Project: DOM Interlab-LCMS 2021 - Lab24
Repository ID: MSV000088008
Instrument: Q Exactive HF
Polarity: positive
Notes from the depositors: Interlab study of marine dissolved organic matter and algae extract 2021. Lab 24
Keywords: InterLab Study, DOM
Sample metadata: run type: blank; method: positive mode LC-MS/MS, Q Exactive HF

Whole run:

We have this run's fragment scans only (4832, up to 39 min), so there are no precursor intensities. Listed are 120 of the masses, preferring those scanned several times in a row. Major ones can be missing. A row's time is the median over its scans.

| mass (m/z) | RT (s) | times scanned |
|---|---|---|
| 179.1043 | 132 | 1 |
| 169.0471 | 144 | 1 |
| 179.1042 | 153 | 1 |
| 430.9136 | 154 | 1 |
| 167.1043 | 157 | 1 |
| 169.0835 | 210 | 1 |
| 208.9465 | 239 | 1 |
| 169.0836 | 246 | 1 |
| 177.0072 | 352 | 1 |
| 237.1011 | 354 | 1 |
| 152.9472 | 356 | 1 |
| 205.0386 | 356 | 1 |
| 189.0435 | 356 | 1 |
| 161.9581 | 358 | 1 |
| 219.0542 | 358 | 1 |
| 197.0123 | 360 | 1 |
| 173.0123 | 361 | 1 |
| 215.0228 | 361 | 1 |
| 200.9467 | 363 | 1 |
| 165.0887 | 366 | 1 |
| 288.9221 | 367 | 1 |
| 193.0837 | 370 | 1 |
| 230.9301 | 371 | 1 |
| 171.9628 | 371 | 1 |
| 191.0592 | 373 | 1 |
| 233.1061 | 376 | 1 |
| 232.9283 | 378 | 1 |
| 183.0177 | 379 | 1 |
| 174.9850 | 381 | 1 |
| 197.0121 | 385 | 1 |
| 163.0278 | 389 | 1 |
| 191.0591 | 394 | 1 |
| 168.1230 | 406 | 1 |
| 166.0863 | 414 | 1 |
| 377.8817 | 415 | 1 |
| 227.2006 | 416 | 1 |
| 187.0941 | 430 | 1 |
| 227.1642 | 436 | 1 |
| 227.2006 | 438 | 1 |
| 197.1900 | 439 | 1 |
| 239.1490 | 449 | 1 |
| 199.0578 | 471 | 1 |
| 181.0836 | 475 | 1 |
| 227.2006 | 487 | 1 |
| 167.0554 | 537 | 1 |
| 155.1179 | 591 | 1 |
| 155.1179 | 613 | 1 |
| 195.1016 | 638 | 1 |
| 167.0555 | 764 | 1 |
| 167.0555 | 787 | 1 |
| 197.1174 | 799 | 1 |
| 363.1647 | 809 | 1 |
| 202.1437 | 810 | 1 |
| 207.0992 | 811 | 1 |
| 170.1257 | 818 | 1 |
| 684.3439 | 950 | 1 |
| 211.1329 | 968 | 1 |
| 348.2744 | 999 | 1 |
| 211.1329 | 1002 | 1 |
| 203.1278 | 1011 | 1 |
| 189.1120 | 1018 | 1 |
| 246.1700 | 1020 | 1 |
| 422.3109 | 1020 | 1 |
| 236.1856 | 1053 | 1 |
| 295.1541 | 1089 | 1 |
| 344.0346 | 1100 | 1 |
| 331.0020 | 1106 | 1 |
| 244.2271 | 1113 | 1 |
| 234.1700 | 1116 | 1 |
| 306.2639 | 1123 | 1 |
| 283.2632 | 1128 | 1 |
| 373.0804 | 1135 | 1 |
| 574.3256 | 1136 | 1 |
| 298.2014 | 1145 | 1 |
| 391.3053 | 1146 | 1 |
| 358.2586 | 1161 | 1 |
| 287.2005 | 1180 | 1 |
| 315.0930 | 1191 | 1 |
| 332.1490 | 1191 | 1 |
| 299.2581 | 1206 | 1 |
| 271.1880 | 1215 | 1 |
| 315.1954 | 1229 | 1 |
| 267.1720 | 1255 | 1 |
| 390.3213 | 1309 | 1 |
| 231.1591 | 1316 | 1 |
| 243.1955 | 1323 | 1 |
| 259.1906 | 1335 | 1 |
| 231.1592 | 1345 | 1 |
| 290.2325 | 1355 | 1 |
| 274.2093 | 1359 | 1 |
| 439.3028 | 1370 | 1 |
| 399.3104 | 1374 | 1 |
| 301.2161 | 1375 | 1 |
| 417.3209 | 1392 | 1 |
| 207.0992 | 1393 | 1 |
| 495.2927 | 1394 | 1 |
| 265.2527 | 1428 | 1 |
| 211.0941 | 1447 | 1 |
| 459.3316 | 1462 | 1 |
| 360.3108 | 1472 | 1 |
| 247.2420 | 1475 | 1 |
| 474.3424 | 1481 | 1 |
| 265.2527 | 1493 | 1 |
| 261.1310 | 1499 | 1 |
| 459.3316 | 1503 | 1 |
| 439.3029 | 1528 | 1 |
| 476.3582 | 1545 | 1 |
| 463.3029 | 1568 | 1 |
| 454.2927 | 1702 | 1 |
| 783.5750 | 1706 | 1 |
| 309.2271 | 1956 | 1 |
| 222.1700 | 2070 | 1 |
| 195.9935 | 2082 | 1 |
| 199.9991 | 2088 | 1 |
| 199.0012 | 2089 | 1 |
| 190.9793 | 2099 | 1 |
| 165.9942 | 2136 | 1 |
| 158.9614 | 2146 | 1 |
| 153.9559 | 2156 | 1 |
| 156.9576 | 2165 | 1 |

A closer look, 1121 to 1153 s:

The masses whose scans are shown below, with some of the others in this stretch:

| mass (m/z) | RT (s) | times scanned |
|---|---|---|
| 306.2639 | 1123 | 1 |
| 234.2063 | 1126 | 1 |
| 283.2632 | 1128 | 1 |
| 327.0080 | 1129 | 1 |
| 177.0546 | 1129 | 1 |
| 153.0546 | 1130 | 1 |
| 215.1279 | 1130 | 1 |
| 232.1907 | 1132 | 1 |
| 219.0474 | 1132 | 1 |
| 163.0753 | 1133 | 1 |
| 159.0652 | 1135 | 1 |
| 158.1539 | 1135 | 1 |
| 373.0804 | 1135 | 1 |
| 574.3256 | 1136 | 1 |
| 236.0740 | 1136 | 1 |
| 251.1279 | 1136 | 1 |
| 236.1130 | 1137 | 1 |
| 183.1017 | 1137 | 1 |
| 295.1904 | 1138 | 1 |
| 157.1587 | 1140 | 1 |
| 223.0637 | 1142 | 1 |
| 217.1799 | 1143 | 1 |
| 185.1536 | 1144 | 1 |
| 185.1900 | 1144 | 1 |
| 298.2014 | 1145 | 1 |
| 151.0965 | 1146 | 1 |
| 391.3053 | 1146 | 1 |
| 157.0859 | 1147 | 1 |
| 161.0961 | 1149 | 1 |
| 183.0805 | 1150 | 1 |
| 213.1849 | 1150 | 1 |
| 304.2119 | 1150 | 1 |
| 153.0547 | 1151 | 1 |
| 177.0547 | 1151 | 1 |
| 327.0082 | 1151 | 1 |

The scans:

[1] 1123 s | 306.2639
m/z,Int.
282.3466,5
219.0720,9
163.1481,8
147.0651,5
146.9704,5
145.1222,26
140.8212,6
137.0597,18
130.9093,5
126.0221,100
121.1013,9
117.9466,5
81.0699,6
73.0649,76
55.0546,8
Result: Fragments with one fitting formula: 145.1222 C8H17O2+, 81.0699 C6H9+, 73.0649 C4H9O+, 55.0546 C4H7+.

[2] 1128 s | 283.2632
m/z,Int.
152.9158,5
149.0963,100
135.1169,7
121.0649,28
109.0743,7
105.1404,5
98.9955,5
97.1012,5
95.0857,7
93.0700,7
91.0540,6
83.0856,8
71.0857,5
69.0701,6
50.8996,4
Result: The ion is C18H35O2+.

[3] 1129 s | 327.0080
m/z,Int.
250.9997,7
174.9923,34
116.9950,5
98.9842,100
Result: Ion formula probably C9H19Cl3O4P+.
Possible structures for C9H18Cl3O4P [M+H]+ (probability): 0.19 Tris(2-chloropropyl) phosphate, CC(Cl)COP(=O)(OCC(C)Cl)OCC(C)Cl | 0.17 Tris(1-chloro-2-propyl)phosphate, CC(CCl)OP(=O)(OC(C)CCl)OC(C)CCl | 0.06 bis(1-chloropropan-2-yl) 2-chloropropyl phosphate, CC(Cl)COP(=O)(OC(C)CCl)OC(C)CCl | 0.04 1-chloropropan-2-yl bis(2-chloropropyl) phosphate, CC(Cl)COP(=O)(OCC(C)Cl)OC(C)CCl | 0.04 Tris(3-chloropropyl) phosphate, O=P(OCCCCl)(OCCCCl)OCCCCl | 0.50 not listed

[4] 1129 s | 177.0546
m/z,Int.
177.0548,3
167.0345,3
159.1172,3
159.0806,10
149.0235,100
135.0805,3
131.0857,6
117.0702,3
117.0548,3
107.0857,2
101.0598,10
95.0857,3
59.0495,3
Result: [M+H-H2O]+ of C10H10O4; a weak lead is Monoethyl phthalate, CCOC(=O)c1ccccc1C(=O)O or something close to it.
Peaks: m/z 177.0548 C10H9O3+ (precursor) | m/z 149.0235 C8H5O3+
Possible structures for C10H10O4 [M+H-H2O]+ (probability): 0.27 Monoethyl phthalate, CCOC(=O)c1ccccc1C(=O)O | 0.73 not listed

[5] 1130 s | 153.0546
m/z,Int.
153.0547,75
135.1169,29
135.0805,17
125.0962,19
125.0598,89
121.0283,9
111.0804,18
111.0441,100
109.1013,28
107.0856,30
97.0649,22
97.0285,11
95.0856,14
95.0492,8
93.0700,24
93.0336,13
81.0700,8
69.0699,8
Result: Ion C8H9O3+, likely [M+H]+ of C8H8O3; structure open.
Peaks: m/z 153.0547 C8H9O3+ (precursor) | m/z 125.0598 C7H9O2+ | m/z 121.0283 C7H5O2+ | m/z 111.0441 C6H7O2+ | m/z 97.0649 C6H9O+ | m/z 97.0285 C5H5O2+ | m/z 95.0492 C6H7O+ | m/z 93.0336 C6H5O+ | m/z 81.0700 C6H9+ | m/z 69.0699 C5H9+

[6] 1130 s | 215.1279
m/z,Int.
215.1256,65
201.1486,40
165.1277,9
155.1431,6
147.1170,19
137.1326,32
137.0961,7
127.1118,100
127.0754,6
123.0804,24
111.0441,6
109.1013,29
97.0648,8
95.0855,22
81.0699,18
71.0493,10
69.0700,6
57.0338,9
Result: Fragments with one fitting formula: 165.1277 C11H17O+, 155.1431 C10H19O+, 147.1170 C11H15+, 137.1326 C10H17+, 137.0961 C9H13O+, 127.1118 C8H15O+, 127.0754 C7H11O2+, 123.0804 C8H11O+, 111.0441 C6H7O2+, 109.1013 C8H13+, 97.0648 C6H9O+, 95.0855 C7H11+, 81.0699 C6H9+, 71.0493 C4H7O+, 69.0700 C5H9+, 57.0338 C3H5O+.

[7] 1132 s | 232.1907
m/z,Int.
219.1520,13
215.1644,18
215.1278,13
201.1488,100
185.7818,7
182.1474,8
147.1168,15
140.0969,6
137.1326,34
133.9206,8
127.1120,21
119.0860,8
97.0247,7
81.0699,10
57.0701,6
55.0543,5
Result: Ion formula probably C12H26NO3+.
Peaks: m/z 215.1644 C12H23O3+ | m/z 201.1488 C11H21O3+ | m/z 147.1168 C11H15+ | m/z 137.1326 C10H17+ | m/z 127.1120 C8H15O+ | m/z 119.0860 C9H11+ | m/z 81.0699 C6H9+ | m/z 57.0701 C4H9+ | m/z 55.0543 C4H7+

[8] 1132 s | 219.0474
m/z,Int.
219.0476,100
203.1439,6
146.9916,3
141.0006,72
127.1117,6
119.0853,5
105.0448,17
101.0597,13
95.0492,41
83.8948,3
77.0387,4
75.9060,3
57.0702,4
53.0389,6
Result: [M+H]+ of C12H10O2S, probably Diphenylsulfone, O=S(=O)(c1ccccc1)c1ccccc1. Likely class: Benzene and substituted derivatives.
Peaks: m/z 219.0476 C12H11O2S+ (precursor) | m/z 141.0006 C6H5O2S+ (*S(=O)(=O)c1ccccc1) | m/z 119.0853 C9H11+ | m/z 95.0492 C6H7O+ | m/z 77.0387 C6H5+ phenyl | m/z 53.0389 C4H5+
Possible structures for C12H10O2S [M+H]+ (probability): 0.88 Diphenylsulfone, O=S(=O)(c1ccccc1)c1ccccc1 | 0.12 not listed

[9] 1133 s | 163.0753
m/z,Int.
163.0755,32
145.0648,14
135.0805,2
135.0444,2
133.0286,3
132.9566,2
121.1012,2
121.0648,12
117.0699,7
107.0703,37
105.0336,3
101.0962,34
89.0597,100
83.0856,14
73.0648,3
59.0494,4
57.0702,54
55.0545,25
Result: The ion is C10H11O2+.

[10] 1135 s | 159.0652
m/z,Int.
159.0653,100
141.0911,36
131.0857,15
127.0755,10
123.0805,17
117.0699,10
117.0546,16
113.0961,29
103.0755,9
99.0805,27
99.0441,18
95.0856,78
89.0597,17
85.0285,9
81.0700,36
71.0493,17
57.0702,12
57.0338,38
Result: The ion is C7H11O4+.
Peaks: m/z 159.0653 C7H11O4+ (precursor) | m/z 117.0546 C5H9O3+ | m/z 103.0755 C5H11O2+ | m/z 99.0441 C5H7O2+ | m/z 89.0597 C4H9O2+ | m/z 85.0285 C4H5O2+ | m/z 81.0700 C6H9+ | m/z 71.0493 C4H7O+ | m/z 57.0702 C4H9+ | m/z 57.0338 C3H5O+

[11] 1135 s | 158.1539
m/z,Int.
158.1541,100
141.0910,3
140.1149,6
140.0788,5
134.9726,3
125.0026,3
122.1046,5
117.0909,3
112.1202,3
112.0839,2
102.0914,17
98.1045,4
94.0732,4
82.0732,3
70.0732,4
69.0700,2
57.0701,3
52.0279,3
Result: Ion C9H20NO+, likely [M+H]+ of C9H19NO; structure open.

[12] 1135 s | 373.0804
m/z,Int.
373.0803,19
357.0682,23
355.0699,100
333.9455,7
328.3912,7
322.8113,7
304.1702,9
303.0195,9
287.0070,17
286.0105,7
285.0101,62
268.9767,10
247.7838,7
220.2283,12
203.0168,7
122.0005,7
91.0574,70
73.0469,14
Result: Reads as siloxane background ion.

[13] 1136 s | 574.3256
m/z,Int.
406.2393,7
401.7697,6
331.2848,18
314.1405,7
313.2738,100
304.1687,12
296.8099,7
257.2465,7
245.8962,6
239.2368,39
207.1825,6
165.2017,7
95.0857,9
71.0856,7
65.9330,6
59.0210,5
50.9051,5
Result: A weak lead: SQMG 16:0, C25H48O11S, [M+NH4]+.
Peaks: m/z 331.2848 C19H39O4+ | m/z 313.2738 C19H37O3+ | m/z 239.2368 C16H31O+ | m/z 95.0857 C7H11+ | m/z 71.0856 C5H11+

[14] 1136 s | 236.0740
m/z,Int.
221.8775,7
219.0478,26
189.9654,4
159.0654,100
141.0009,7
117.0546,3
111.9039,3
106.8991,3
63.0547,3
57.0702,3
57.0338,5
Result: The ion is C12H14NO2S+. This ion alone may not settle the call. Much of the strong signal is not assigned to this ion.

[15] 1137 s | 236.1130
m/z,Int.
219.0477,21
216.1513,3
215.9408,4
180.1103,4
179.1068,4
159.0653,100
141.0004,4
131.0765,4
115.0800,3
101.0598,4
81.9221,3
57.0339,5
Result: [M+NH4]+ of C9H14O6, probably triacetin, CC(=O)OCC(COC(C)=O)OC(C)=O. This scan alone may not settle the call.
Peaks: m/z 159.0653 C7H11O4+ | m/z 57.0339 C3H5O+
Possible structures for C9H14O6 [M+NH4]+ (probability): 0.73 triacetin, CC(=O)OCC(COC(C)=O)OC(C)=O | 0.07 1,1-diacetyloxypropan-2-yl acetate, CC(=O)OC(C)C(OC(C)=O)OC(C)=O | 0.20 not listed

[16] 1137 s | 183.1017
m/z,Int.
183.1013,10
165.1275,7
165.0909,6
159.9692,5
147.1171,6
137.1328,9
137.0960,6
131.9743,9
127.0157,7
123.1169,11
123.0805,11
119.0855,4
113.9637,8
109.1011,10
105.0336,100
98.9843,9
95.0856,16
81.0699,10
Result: Ion C10H15O3+, likely [M+H]+ of C10H14O3; structure open.
Peaks: m/z 183.1013 C10H15O3+ (precursor) | m/z 165.0909 C10H13O2+ | m/z 137.0960 C9H13O+ | m/z 123.0805 C8H11O+ | m/z 109.1011 C8H13+ | m/z 105.0336 C7H5O+ | m/z 95.0856 C7H11+ | m/z 81.0699 C6H9+

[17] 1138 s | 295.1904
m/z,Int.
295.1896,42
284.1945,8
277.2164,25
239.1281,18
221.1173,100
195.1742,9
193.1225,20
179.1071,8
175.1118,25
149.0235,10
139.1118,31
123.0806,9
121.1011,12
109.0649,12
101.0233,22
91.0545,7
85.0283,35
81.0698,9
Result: Ion C17H27O4+, likely [M+H]+ of C17H26O4; structure open.
Peaks: m/z 295.1896 C17H27O4+ (precursor) | m/z 239.1281 C13H19O4+ | m/z 221.1173 C13H17O3+ | m/z 195.1742 C13H23O+ | m/z 193.1225 C12H17O2+ | m/z 179.1071 C11H15O2+ | m/z 175.1118 C12H15O+ | m/z 149.0235 C8H5O3+ | m/z 139.1118 C9H15O+ | m/z 123.0806 C8H11O+ | m/z 121.1011 C9H13+ | m/z 109.0649 C7H9O+ | m/z 101.0233 C4H5O3+ | m/z 91.0545 C7H7+ | m/z 85.0283 C4H5O2+ | m/z 81.0698 C6H9+

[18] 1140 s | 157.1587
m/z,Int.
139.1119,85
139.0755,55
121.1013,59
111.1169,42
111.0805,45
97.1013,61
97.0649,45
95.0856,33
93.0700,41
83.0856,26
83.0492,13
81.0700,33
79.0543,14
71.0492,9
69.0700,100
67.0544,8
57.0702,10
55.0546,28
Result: Ion C10H21O+, likely [M+H]+ of C10H20O; structure open.

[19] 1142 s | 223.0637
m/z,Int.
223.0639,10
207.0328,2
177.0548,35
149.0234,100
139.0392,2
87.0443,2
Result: Likely calcium adduct ion: CaC10H15O3+.

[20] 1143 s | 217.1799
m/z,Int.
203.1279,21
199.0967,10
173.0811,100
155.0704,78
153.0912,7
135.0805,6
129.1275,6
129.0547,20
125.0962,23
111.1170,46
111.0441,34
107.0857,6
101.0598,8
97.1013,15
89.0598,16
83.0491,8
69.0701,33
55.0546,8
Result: Ion C12H25O3+, likely [M+H]+ of C12H24O3; structure open.

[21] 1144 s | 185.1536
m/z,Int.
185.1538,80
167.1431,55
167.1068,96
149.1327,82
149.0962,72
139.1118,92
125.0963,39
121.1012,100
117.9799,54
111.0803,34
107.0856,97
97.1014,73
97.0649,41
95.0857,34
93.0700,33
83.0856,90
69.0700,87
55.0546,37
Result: [M+H]+ of C11H20O2; a weak lead is delta-Undecalactone, CCCCCCC1CCCC(=O)O1 or something close to it.
Peaks: m/z 185.1538 C11H21O2+ (precursor) | m/z 167.1431 C11H19O+ | m/z 149.1327 C11H17+ | m/z 139.1118 C9H15O+ | m/z 125.0963 C8H13O+ | m/z 121.1012 C9H13+ | m/z 111.0803 C7H11O+ | m/z 107.0856 C8H11+ | m/z 97.1014 C7H13+ | m/z 97.0649 C6H9O+ | m/z 95.0857 C7H11+ | m/z 93.0700 C7H9+ | m/z 83.0856 C6H11+ | m/z 69.0700 C5H9+ | m/z 55.0546 C4H7+
Possible structures for C11H20O2 [M+H]+ (probability): 0.21 delta-Undecalactone, CCCCCCC1CCCC(=O)O1 | 0.04 CCCCCCC1(C)CCC(=O)O1 | 0.75 not listed

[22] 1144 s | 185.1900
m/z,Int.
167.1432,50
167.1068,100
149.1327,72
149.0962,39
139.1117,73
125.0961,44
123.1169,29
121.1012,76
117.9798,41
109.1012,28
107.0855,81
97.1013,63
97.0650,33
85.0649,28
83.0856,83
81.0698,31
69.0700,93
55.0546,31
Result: Ion C12H25O+, likely [M+H]+ of C12H24O; structure open.

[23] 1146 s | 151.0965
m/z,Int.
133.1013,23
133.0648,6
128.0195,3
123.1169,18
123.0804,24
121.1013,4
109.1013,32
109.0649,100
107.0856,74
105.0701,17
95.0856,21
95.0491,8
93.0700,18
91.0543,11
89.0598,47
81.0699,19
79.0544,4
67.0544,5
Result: Ion C6H15O4+, likely [M+H]+ of C6H14O4; structure open. Much of the strong signal is not assigned to this ion.

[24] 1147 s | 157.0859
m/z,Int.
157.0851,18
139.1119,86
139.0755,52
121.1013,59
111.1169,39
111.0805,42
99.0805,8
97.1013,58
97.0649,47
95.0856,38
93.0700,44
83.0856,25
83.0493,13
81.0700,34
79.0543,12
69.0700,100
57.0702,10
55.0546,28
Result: Ion C8H13O3+, likely [M+H]+ of C8H12O3; structure open.
Peaks: m/z 157.0851 C8H13O3+ (precursor) | m/z 139.0755 C8H11O2+ | m/z 111.0805 C7H11O+ | m/z 99.0805 C6H11O+ | m/z 97.0649 C6H9O+ | m/z 95.0856 C7H11+ | m/z 93.0700 C7H9+ | m/z 83.0856 C6H11+ | m/z 83.0493 C5H7O+ | m/z 81.0700 C6H9+ | m/z 79.0543 C6H7+ | m/z 69.0700 C5H9+ | m/z 57.0702 C4H9+ | m/z 55.0546 C4H7+

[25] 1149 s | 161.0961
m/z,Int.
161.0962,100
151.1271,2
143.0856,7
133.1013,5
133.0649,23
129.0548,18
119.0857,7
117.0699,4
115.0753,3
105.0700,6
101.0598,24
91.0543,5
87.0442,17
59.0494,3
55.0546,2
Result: The ion is C11H13O+.

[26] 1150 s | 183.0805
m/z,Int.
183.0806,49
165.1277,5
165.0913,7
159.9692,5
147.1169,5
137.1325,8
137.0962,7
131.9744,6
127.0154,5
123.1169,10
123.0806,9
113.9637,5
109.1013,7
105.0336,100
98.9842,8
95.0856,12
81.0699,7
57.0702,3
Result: [M+H]+ of C13H10O; a weak lead is Benzophenone, O=C(c1ccccc1)c1ccccc1 or something close to it.
Peaks: m/z 183.0806 C13H11O+ (precursor) | m/z 105.0336 C7H5O+
Possible structures for C13H10O [M+H]+ (probability): 0.43 Benzophenone, O=C(c1ccccc1)c1ccccc1 | 0.57 not listed

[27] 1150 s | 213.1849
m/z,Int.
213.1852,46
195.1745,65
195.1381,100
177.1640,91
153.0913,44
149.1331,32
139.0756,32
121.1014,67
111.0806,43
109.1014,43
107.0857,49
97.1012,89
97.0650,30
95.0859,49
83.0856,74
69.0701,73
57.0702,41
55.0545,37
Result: Ion C13H25O2+, likely [M+H]+ of C13H24O2; structure open.
Peaks: m/z 213.1852 C13H25O2+ (precursor) | m/z 195.1745 C13H23O+ | m/z 177.1640 C13H21+ | m/z 149.1331 C11H17+ | m/z 111.0806 C7H11O+ | m/z 109.1014 C8H13+ | m/z 107.0857 C8H11+ | m/z 97.1012 C7H13+ | m/z 97.0650 C6H9O+ | m/z 95.0859 C7H11+ | m/z 83.0856 C6H11+ | m/z 69.0701 C5H9+ | m/z 57.0702 C4H9+ | m/z 55.0545 C4H7+

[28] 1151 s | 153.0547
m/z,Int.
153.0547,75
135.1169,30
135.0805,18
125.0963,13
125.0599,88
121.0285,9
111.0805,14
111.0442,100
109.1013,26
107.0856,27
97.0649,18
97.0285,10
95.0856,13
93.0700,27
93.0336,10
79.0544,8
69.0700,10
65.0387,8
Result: Ion C8H9O3+, likely [M+H]+ of C8H8O3; structure open.
Peaks: m/z 153.0547 C8H9O3+ (precursor) | m/z 125.0599 C7H9O2+ | m/z 121.0285 C7H5O2+ | m/z 111.0442 C6H7O2+ | m/z 97.0649 C6H9O+ | m/z 97.0285 C5H5O2+ | m/z 93.0336 C6H5O+ | m/z 79.0544 C6H7+ | m/z 69.0700 C5H9+ | m/z 65.0387 C5H5+

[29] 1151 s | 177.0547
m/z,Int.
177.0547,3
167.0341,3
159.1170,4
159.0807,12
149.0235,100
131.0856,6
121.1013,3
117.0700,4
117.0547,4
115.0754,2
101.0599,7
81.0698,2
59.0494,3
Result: [M+H-H2O]+ of C10H10O4; probably Monoethyl phthalate, CCOC(=O)c1ccccc1C(=O)O or a near isomer.
Peaks: m/z 177.0547 C10H9O3+ (precursor) | m/z 149.0235 C8H5O3+
Possible structures for C10H10O4 [M+H-H2O]+ (probability): 0.32 Monoethyl phthalate, CCOC(=O)c1ccccc1C(=O)O | 0.68 not listed

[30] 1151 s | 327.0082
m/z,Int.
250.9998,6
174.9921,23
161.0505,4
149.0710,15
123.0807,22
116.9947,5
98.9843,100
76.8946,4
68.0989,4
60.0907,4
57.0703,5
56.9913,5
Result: Ion formula probably C9H19Cl3O4P+.
Peaks: m/z 123.0807 C8H11O+ | m/z 57.0703 C4H9+
Possible structures for C9H18Cl3O4P [M+H]+ (probability): 0.25 Tris(1-chloro-2-propyl)phosphate, CC(CCl)OP(=O)(OC(C)CCl)OC(C)CCl | 0.19 Tris(2-chloropropyl) phosphate, CC(Cl)COP(=O)(OCC(C)Cl)OCC(C)Cl | 0.56 not listed

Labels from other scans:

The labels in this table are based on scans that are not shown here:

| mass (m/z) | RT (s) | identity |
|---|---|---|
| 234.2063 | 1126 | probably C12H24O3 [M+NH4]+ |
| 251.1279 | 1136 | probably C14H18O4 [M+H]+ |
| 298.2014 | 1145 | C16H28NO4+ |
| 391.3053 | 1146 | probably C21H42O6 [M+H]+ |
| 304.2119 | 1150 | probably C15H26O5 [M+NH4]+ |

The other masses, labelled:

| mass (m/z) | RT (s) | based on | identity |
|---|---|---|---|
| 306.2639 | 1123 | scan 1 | unknown |
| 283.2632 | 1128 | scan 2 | probably C18H35O2+ |
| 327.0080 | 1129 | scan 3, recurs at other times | tentatively C9H19Cl3O4P+ (perhaps background, or a peak's tail) |
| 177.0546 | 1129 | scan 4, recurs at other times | tentatively Monoethyl phthalate or an isomer, C10H10O4 [M+H-H2O]+, usually a lab contaminant (perhaps background, or a peak's tail) |
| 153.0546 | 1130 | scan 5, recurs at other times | probably C8H8O3 [M+H]+ (perhaps background, or a peak's tail) |
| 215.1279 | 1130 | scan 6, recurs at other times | unknown (perhaps background, or a peak's tail) |
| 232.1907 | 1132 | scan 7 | tentatively C12H26NO3+ |
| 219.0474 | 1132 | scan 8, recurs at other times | likely Diphenylsulfone, C12H10O2S [M+H]+, usually a lab contaminant (perhaps background, or a peak's tail) |
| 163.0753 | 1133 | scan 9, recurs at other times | probably C10H11O2+ (perhaps background, or a peak's tail) |
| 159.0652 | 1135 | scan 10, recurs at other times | C7H11O4+ (perhaps background, or a peak's tail) |
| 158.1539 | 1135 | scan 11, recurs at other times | probably C9H19NO [M+H]+ (perhaps background, or a peak's tail) |
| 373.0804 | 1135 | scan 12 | probably a siloxane background ion |
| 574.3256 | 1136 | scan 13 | tentatively SQMG 16:0, C25H48O11S [M+NH4]+ |
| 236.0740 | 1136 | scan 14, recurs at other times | probably C12H14NO2S+ (the spectrum may be mixed) (perhaps background, or a peak's tail) |
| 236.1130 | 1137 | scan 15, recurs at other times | likely triacetin, C9H14O6 [M+NH4]+ (perhaps background, or a peak's tail) |
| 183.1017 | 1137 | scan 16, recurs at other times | probably C10H14O3 [M+H]+ (perhaps background, or a peak's tail) |
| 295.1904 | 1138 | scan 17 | probably C17H26O4 [M+H]+ |
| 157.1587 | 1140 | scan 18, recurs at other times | probably C10H20O [M+H]+ (perhaps background, or a peak's tail) |
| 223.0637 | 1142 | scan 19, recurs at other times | probably a calcium adduct ion (perhaps background, or a peak's tail) |
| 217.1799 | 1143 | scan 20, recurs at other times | probably C12H24O3 [M+H]+ (perhaps background, or a peak's tail) |
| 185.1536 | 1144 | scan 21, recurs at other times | tentatively delta-Undecalactone or an isomer, C11H20O2 [M+H]+ (perhaps background, or a peak's tail) |
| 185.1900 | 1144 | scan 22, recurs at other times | probably C12H24O [M+H]+ (perhaps background, or a peak's tail) |
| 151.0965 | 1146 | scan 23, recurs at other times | probably C6H14O4 [M+H]+ (the spectrum may be mixed) (perhaps background, or a peak's tail) |
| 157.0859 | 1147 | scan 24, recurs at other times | probably C8H12O3 [M+H]+ (perhaps background, or a peak's tail) |
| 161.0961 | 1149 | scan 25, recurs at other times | probably C11H13O+ (perhaps background, or a peak's tail) |
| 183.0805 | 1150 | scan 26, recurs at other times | tentatively Benzophenone or an isomer, C13H10O [M+H]+, usually a lab contaminant (perhaps background, or a peak's tail) |
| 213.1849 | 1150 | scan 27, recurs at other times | probably C13H24O2 [M+H]+ (perhaps background, or a peak's tail) |
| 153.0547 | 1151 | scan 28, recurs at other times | probably C8H8O3 [M+H]+ (perhaps background, or a peak's tail) |
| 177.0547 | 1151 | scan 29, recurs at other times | likely Monoethyl phthalate or an isomer, C10H10O4 [M+H-H2O]+, usually a lab contaminant (perhaps background, or a peak's tail) |
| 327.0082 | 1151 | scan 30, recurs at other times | tentatively C9H19Cl3O4P+ (perhaps background, or a peak's tail) |